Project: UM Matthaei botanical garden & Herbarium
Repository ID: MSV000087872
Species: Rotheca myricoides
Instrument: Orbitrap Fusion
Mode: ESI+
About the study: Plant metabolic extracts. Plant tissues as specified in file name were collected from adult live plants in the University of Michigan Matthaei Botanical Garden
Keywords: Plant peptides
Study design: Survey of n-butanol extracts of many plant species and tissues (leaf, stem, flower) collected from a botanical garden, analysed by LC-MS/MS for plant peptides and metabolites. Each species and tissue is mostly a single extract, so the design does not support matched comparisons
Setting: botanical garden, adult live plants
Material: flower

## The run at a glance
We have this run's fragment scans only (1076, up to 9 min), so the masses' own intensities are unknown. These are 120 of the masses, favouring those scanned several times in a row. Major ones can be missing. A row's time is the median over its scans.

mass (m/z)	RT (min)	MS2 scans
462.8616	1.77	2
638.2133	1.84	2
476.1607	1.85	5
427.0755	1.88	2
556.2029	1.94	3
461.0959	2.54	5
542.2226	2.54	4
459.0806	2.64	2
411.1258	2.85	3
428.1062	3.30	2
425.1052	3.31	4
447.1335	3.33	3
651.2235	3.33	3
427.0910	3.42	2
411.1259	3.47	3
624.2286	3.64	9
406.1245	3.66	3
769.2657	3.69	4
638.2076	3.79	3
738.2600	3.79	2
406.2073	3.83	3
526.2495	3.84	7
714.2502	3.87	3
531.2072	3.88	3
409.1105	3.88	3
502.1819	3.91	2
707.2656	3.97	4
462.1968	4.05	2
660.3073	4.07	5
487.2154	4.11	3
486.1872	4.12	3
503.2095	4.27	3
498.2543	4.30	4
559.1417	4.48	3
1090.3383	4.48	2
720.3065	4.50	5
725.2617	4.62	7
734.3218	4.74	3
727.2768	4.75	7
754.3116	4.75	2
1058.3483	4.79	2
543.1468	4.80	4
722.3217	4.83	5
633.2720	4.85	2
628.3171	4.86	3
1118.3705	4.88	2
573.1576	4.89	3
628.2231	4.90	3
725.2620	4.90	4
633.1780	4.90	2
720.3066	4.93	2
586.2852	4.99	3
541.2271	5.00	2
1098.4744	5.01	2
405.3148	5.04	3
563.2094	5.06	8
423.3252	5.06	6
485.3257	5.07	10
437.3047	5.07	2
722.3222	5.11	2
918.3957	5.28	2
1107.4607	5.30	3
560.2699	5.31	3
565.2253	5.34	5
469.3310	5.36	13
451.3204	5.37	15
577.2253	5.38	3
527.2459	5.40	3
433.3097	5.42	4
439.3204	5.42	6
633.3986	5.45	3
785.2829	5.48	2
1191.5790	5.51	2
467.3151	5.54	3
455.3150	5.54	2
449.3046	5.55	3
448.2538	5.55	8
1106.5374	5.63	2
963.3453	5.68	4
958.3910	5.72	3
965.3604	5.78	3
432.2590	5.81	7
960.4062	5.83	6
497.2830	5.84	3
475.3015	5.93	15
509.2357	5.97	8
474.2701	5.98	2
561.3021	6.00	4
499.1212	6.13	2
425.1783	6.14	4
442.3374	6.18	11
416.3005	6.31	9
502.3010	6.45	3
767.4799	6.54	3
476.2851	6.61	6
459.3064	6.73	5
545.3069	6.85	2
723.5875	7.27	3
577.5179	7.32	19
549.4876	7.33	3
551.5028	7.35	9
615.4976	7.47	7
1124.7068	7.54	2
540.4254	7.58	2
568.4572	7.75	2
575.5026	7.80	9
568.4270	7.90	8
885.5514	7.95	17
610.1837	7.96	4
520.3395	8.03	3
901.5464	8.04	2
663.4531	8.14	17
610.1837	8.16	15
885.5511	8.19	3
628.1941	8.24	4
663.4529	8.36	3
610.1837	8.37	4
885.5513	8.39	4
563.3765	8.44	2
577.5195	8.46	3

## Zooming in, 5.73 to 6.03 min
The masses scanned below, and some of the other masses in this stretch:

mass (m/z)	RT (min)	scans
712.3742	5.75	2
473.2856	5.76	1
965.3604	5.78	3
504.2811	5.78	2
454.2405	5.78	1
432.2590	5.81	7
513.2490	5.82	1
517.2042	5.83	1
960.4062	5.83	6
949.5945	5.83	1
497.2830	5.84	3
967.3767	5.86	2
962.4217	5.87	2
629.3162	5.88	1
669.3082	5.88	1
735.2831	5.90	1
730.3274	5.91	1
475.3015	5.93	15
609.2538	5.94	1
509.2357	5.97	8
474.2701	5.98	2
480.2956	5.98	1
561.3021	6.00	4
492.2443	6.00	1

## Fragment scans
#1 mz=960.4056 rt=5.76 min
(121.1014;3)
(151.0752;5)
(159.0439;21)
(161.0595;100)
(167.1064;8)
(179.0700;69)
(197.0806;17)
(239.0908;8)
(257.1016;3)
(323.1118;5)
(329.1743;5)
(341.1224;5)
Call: Ion formula probably C44H66NO22+.
Annotated peaks:
  341.1224 C16H21O8+
  329.1743 C20H25O4+
  323.1118 C16H19O7+
  239.0908 C12H15O5+
  197.0806 C10H13O4+
  179.0700 C10H11O3+
  167.1064 C10H15O2+
  161.0595 C10H9O2+
  159.0439 C10H7O2+
  151.0752 C9H11O2+

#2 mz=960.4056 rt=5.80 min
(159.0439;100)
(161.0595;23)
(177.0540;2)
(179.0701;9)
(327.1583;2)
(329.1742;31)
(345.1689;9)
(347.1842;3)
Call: Ion formula probably C44H66NO22+.
Annotated peaks:
  345.1689 C20H25O5+
  329.1742 C20H25O4+
  179.0701 C10H11O3+
  161.0595 C10H9O2+
  159.0439 C10H7O2+

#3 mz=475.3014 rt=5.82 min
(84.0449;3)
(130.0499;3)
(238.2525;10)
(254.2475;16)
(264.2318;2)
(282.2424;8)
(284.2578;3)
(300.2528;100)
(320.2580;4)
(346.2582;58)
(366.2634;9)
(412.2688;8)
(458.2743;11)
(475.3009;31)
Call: Ion formula probably C23H43N2O8+.
Annotated peaks:
  475.3009 precursor
  458.2743 C23H40NO8+ (NH3 lost)
  412.2688 C22H38NO6+ (CH5NO2 lost)
  366.2634 C21H36NO4+
  346.2582 C18H36NO5+
  320.2580 C20H34NO2+
  300.2528 C17H34NO3+
  282.2424 C17H32NO2+
  254.2475 C16H32NO+
  238.2525 C16H32N+

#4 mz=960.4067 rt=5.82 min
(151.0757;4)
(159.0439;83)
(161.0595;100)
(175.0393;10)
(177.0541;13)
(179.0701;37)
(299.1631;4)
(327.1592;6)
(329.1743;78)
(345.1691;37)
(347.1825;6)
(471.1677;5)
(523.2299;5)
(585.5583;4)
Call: Ion formula probably C44H66NO22+.
Annotated peaks:
  345.1691 C20H25O5+
  329.1743 C20H25O4+
  327.1592 C20H23O4+
  179.0701 C10H11O3+
  177.0541 C10H9O3+
  175.0393 C10H7O3+
  161.0595 C10H9O2+
  159.0439 C10H7O2+

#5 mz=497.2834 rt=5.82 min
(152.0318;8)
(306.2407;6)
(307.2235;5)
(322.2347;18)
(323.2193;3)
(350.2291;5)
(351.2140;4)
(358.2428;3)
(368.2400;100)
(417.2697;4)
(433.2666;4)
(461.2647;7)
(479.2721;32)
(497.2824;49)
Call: Ion formula probably C23H42N2NaO8+.
Annotated peaks:
  497.2824 precursor
  479.2721 C23H40N2NaO7+ (H2O lost)
  368.2400 C18H35NNaO5+
  351.2140 C18H32NaO5+
  350.2291 C18H33NNaO4+
  322.2347 C17H33NNaO3+
  306.2407 C17H33NNaO2+
  152.0318 C5H7NNaO3+

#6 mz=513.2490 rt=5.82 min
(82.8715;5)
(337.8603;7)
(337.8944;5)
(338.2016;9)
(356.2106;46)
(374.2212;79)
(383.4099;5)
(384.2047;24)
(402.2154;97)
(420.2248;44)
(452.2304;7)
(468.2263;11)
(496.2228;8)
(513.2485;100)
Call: Ion formula probably C29H37O8+. A better scan would help confirm this.

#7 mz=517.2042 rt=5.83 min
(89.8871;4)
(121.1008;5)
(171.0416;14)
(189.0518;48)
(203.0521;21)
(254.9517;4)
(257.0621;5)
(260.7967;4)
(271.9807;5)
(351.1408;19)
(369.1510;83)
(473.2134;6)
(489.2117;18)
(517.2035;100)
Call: Ion formula C25H34NaO10+; adduct and structure open.
Annotated peaks:
  517.2035 precursor
  473.2134 C24H34NaO8+ (CO2 lost)
  369.1510 C16H26NaO8+
  351.1408 C16H24NaO7+
  203.0521 C6H12NaO6+
  189.0518 C9H10NaO3+
  171.0416 C9H8NaO2+
  121.1008 C9H13+

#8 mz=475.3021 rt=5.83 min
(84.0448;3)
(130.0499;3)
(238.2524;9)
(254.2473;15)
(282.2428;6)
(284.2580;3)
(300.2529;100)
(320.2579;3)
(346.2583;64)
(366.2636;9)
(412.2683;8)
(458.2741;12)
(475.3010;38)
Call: Ion formula probably C23H43N2O8+.
Annotated peaks:
  475.3010 precursor
  458.2741 C23H40NO8+ (NH3 lost)
  412.2683 C22H38NO6+ (CH5NO2 lost)
  366.2636 C21H36NO4+
  346.2583 C18H36NO5+
  300.2529 C17H34NO3+
  282.2428 C17H32NO2+
  254.2473 C16H32NO+
  238.2524 C16H32N+

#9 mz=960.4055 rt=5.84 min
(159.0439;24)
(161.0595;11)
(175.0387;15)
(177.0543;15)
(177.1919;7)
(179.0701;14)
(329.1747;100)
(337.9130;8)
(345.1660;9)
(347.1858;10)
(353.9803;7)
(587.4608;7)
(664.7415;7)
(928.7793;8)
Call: Ion formula probably C44H66NO22+.
Annotated peaks:
  347.1858 C20H27O5+
  329.1747 C20H25O4+
  179.0701 C10H11O3+
  177.0543 C10H9O3+
  175.0387 C10H7O3+
  161.0595 C10H9O2+
  159.0439 C10H7O2+

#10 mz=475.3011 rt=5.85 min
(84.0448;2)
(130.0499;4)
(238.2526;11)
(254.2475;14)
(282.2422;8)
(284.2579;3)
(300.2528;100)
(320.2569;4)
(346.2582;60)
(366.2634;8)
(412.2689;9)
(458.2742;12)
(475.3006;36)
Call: Ion formula probably C23H43N2O8+.
Annotated peaks:
  475.3006 precursor
  458.2742 C23H40NO8+ (NH3 lost)
  412.2689 C22H38NO6+ (CH5NO2 lost)
  366.2634 C21H36NO4+
  346.2582 C18H36NO5+
  300.2528 C17H34NO3+
  282.2422 C17H32NO2+
  254.2475 C16H32NO+
  238.2526 C16H32N+

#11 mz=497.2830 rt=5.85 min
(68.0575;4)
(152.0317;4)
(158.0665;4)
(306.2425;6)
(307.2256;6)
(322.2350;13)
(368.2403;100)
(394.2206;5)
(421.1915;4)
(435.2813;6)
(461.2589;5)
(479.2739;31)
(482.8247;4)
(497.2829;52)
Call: Ion formula probably C23H42N2NaO8+.
Annotated peaks:
  497.2829 precursor
  479.2739 C23H40N2NaO7+ (H2O lost)
  435.2813 C22H40N2NaO5+ (CH2O3 lost)
  394.2206 C19H33NNaO6+
  368.2403 C18H35NNaO5+
  322.2350 C17H33NNaO3+
  307.2256 C19H31O3+
  306.2425 C19H32NO2+
  152.0317 C5H7NNaO3+

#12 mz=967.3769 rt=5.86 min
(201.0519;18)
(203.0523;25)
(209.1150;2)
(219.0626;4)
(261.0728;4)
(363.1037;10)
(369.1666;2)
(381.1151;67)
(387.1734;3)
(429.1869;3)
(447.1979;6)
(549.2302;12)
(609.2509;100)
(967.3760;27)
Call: Ion C44H64NaO22+, likely [M+Na]+ of C44H64O22; structure open. Likely class: Prenol lipids.
Annotated peaks:
  967.3760 precursor
  609.2509 C28H42NaO13+
  549.2302 C26H38NaO11+
  447.1979 C22H32NaO8+
  381.1151 C16H22NaO9+
  363.1037 C16H20NaO8+
  203.0523 C6H12NaO6+
  201.0519 C10H10NaO3+

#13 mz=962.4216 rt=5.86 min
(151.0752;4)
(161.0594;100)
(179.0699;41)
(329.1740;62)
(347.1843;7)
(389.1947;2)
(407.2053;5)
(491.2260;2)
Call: Comes out with scan 12, and the two masses fit one molecule, C44H64O22, as [M+Na]+ there and [M+NH4]+ here. That would make the ion C44H68NO22+.
Annotated peaks:
  407.2053 C22H31O7+
  347.1843 C20H27O5+
  329.1740 C20H25O4+
  179.0699 C10H11O3+
  161.0594 C10H9O2+

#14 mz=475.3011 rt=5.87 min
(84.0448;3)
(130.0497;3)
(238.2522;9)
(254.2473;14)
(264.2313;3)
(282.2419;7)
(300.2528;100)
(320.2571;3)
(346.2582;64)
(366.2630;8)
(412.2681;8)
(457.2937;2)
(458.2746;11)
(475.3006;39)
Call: Ion formula probably C23H43N2O8+.
Annotated peaks:
  475.3006 precursor
  458.2746 C23H40NO8+ (NH3 lost)
  412.2681 C22H38NO6+ (CH5NO2 lost)
  366.2630 C21H36NO4+
  346.2582 C18H36NO5+
  300.2528 C17H34NO3+
  282.2419 C17H32NO2+
  254.2473 C16H32NO+
  238.2522 C16H32N+

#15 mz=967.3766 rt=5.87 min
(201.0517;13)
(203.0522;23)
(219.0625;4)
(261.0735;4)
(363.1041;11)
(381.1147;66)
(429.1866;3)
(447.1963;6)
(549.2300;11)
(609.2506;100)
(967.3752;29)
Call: Ion C44H64NaO22+, likely [M+Na]+ of C44H64O22; structure open. Likely class: Prenol lipids.
Annotated peaks:
  967.3752 precursor
  609.2506 C28H42NaO13+
  549.2300 C26H38NaO11+
  447.1963 C31H27O3+
  381.1147 C16H22NaO9+
  363.1041 C16H20NaO8+
  219.0625 C10H12NaO4+
  203.0522 C6H12NaO6+
  201.0517 C10H10NaO3+

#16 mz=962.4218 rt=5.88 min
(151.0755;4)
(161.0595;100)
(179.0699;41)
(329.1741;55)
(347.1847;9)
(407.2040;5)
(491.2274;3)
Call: Appears at about the same time as scan 12, and the two masses fit one molecule, C44H64O22, as [M+Na]+ there and [M+NH4]+ here. The ion is then C44H68NO22+.
Annotated peaks:
  347.1847 C20H27O5+
  329.1741 C20H25O4+
  179.0699 C10H11O3+
  161.0595 C10H9O2+
  151.0755 C9H11O2+

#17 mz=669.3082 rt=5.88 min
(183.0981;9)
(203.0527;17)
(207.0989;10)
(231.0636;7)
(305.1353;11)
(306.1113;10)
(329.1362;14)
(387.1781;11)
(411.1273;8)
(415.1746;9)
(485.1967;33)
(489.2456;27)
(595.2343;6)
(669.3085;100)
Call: Ion formula probably C31H50NaO14+. Another ion of the same compound would help confirm this.
Annotated peaks:
  669.3085 precursor
  595.2343 C27H40NaO13+ (C4H10O lost)
  489.2456 C25H38NaO8+
  387.1781 C20H28NaO6+
  329.1362 C17H22NaO5+
  305.1353 C15H22NaO5+
  231.0636 C11H12NaO4+
  207.0989 C10H16NaO3+
  203.0527 C6H12NaO6+

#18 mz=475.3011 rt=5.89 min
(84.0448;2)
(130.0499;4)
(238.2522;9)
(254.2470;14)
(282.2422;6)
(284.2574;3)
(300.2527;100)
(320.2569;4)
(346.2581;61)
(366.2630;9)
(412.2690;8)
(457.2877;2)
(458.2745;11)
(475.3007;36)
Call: Ion formula probably C23H43N2O8+.
Annotated peaks:
  475.3007 precursor
  458.2745 C23H40NO8+ (NH3 lost)
  412.2690 C22H38NO6+ (CH5NO2 lost)
  366.2630 C21H36NO4+
  346.2581 C18H36NO5+
  300.2527 C17H34NO3+
  282.2422 C17H32NO2+
  254.2470 C16H32NO+
  238.2522 C16H32N+

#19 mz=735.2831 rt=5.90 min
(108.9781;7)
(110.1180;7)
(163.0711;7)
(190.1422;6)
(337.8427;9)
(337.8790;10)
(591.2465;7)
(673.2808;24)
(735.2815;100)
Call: Ion formula C34H48NaO16+; adduct and structure open. A better scan would help confirm this.

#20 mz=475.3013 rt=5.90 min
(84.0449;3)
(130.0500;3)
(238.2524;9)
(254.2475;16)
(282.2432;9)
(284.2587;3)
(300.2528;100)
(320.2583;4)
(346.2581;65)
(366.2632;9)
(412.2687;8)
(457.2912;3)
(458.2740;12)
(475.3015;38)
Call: Ion formula probably C23H43N2O8+.
Annotated peaks:
  475.3015 precursor
  458.2740 C23H40NO8+ (NH3 lost)
  412.2687 C22H38NO6+ (CH5NO2 lost)
  366.2632 C21H36NO4+
  346.2581 C18H36NO5+
  320.2583 C20H34NO2+
  300.2528 C17H34NO3+
  282.2432 C17H32NO2+
  254.2475 C16H32NO+
  238.2524 C16H32N+

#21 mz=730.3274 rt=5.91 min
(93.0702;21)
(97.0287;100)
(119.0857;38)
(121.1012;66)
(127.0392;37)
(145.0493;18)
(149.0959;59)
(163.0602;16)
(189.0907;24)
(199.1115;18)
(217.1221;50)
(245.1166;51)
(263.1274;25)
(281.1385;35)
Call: Ion formula probably C34H52NO16+.
Annotated peaks:
  281.1385 C15H21O5+
  263.1274 C15H19O4+
  245.1166 C15H17O3+
  217.1221 C14H17O2+
  199.1115 C14H15O+
  189.0907 C12H13O2+
  163.0602 C6H11O5+
  149.0959 C10H13O+
  145.0493 C6H9O4+
  127.0392 C6H7O3+
  121.1012 C9H13+
  119.0857 C9H11+
  97.0287 C5H5O2+
  93.0702 C7H9+

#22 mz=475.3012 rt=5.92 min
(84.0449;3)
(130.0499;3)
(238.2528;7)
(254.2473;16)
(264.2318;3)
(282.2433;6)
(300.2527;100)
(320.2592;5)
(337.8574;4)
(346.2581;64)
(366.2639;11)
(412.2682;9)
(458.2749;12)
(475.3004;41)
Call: Ion formula probably C23H43N2O8+.
Annotated peaks:
  475.3004 precursor
  458.2749 C23H40NO8+ (NH3 lost)
  412.2682 C22H38NO6+ (CH5NO2 lost)
  366.2639 C21H36NO4+
  346.2581 C18H36NO5+
  320.2592 C20H34NO2+
  300.2527 C17H34NO3+
  282.2433 C17H32NO2+
  254.2473 C16H32NO+
  238.2528 C16H32N+

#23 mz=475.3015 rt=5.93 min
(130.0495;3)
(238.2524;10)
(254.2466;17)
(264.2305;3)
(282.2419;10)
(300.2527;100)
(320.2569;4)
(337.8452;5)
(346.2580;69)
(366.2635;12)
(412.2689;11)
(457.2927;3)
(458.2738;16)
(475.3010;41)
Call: Ion formula probably C23H43N2O8+.
Annotated peaks:
  475.3010 precursor
  458.2738 C23H40NO8+ (NH3 lost)
  412.2689 C22H38NO6+ (CH5NO2 lost)
  366.2635 C21H36NO4+
  346.2580 C18H36NO5+
  300.2527 C17H34NO3+
  282.2419 C17H32NO2+
  238.2524 C16H32N+

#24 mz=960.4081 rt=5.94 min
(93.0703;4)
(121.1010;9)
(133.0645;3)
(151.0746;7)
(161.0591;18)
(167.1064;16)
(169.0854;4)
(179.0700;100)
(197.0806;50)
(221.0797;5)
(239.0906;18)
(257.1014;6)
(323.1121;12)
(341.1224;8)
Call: Ion C44H66NO22+, likely [M+NH4]+ of C44H62O22; structure open. Another ion of the same compound would help confirm this.
Annotated peaks:
  341.1224 C16H21O8+
  323.1121 C16H19O7+
  257.1014 C12H17O6+
  239.0906 C12H15O5+
  197.0806 C10H13O4+
  179.0700 C10H11O3+
  169.0854 C9H13O3+
  167.1064 C10H15O2+
  161.0591 C10H9O2+
  151.0746 C9H11O2+
  121.1010 C9H13+
  93.0703 C7H9+

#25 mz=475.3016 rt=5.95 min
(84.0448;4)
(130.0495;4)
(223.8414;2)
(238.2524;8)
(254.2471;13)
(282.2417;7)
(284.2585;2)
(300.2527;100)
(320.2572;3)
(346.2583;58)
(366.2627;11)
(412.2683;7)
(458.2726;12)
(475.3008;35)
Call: Ion formula probably C23H43N2O8+.
Annotated peaks:
  475.3008 precursor
  412.2683 C22H38NO6+ (CH5NO2 lost)
  366.2627 C21H36NO4+
  346.2583 C18H36NO5+
  300.2527 C17H34NO3+
  282.2417 C17H32NO2+
  254.2471 C16H32NO+
  238.2524 C16H32N+
  130.0495 C5H8NO3+
  84.0448 C4H6NO+

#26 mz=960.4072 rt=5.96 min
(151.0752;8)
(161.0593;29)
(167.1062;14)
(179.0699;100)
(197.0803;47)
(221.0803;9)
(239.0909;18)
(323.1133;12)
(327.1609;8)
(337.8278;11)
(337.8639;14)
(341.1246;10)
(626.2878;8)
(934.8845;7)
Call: Ion formula probably C44H66NO22+. Another ion of the same compound would help confirm this.
Annotated peaks:
  626.2878 C23H48NO18+
  341.1246 C19H19NO5+•
  323.1133 C16H19O7+
  239.0909 C12H15O5+
  221.0803 C12H13O4+
  197.0803 C10H13O4+
  179.0699 C10H11O3+
  167.1062 C10H15O2+
  161.0593 C10H9O2+
  151.0752 C9H11O2+

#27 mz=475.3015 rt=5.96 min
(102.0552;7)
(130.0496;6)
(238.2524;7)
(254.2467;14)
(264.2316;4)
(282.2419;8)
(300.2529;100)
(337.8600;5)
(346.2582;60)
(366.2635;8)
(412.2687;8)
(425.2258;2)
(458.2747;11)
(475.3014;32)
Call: Ion formula probably C23H43N2O8+.
Annotated peaks:
  475.3014 precursor
  458.2747 C23H40NO8+ (NH3 lost)
  412.2687 C22H38NO6+ (CH5NO2 lost)
  366.2635 C21H36NO4+
  346.2582 C18H36NO5+
  300.2529 C17H34NO3+
  282.2419 C17H32NO2+
  238.2524 C16H32N+
  130.0496 C5H8NO3+
  102.0552 C4H8NO2+

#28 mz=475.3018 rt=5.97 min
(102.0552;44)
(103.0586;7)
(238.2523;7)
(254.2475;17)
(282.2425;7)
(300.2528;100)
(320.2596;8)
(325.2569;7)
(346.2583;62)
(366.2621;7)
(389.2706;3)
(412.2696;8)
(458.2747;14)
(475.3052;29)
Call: Ion formula probably C23H43N2O8+.
Annotated peaks:
  475.3052 precursor
  458.2747 C23H40NO8+ (NH3 lost)
  412.2696 C22H38NO6+ (CH5NO2 lost)
  346.2583 C18H36NO5+
  300.2528 C17H34NO3+
  282.2425 C17H32NO2+
  254.2475 C16H32NO+
  238.2523 C16H32N+
  102.0552 C4H8NO2+

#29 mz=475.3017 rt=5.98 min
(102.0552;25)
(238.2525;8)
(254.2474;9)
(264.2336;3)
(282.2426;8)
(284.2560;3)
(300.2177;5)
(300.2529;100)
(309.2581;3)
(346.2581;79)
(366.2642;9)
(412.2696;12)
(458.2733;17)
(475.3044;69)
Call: Precursor loses C5H7NO3 to 346.2581. Candidate ion formulas, none certain: C23H43N2O8+, score 0.82. Under C23H43N2O8+: peaks explained: 458.2733 C23H40NO8+, 412.2696 C22H38NO6+, 366.2642 C21H36NO4+, 346.2581 C18H36NO5+, 300.2529 C17H34NO3+, 300.2177 C16H30NO4+, 282.2426 C17H32NO2+, 254.2474 C16H32NO+, 238.2525 C16H32N+, 102.0552 C4H8NO2+. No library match.

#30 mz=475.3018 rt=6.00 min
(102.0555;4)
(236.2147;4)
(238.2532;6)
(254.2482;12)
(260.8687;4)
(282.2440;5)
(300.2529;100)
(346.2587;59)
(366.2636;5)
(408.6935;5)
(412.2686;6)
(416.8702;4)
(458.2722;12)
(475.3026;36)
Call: Ion formula probably C23H43N2O8+.
Annotated peaks:
  475.3026 precursor
  412.2686 C22H38NO6+ (CH5NO2 lost)
  366.2636 C21H36NO4+
  346.2587 C18H36NO5+
  300.2529 C17H34NO3+
  254.2482 C16H32NO+
  238.2532 C16H32N+
  102.0555 C4H8NO2+

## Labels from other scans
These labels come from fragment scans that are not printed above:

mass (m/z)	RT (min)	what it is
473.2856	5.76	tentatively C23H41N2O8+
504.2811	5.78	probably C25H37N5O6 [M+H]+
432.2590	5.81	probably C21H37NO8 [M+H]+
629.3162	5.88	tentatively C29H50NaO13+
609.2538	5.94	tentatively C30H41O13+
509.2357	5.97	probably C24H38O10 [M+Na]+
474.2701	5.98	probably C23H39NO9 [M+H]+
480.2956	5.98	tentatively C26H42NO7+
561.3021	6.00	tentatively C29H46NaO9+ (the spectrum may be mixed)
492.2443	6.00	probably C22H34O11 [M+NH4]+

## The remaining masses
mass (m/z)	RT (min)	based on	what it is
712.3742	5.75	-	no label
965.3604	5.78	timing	probably [M+Na]+ of the molecule that gives 960.4062 (C44H62O22)
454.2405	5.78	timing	probably [M+Na]+ of the molecule that gives 432.2590 (C21H37NO8)
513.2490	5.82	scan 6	tentatively C29H37O8+
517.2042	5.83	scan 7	C25H34NaO10+
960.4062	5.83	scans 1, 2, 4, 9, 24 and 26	probably C44H62O22 [M+NH4]+
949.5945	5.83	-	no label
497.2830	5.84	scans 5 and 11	tentatively C23H42N2NaO8+
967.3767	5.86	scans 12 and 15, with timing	probably [M+Na]+ of the molecule that gives 962.4217 (C44H64O22)
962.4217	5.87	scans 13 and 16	probably C44H64O22 [M+NH4]+
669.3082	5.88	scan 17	tentatively C31H50NaO14+
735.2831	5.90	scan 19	probably C34H48NaO16+
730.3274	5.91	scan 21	tentatively C34H52NO16+
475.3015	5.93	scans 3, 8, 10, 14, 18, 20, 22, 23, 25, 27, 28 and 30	tentatively C23H43N2O8+

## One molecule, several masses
- At 5.81 min, 2 masses probably come from one molecule, C21H37NO8: 432.2590 [M+H]+ and 454.2405 [M+Na]+.
- At 5.83 min, 2 masses probably come from one molecule, C44H62O22: 960.4062 [M+NH4]+ and 965.3604 [M+Na]+.
- At 5.87 min, 2 masses probably come from one molecule, C44H64O22: 962.4217 [M+NH4]+ and 967.3767 [M+Na]+.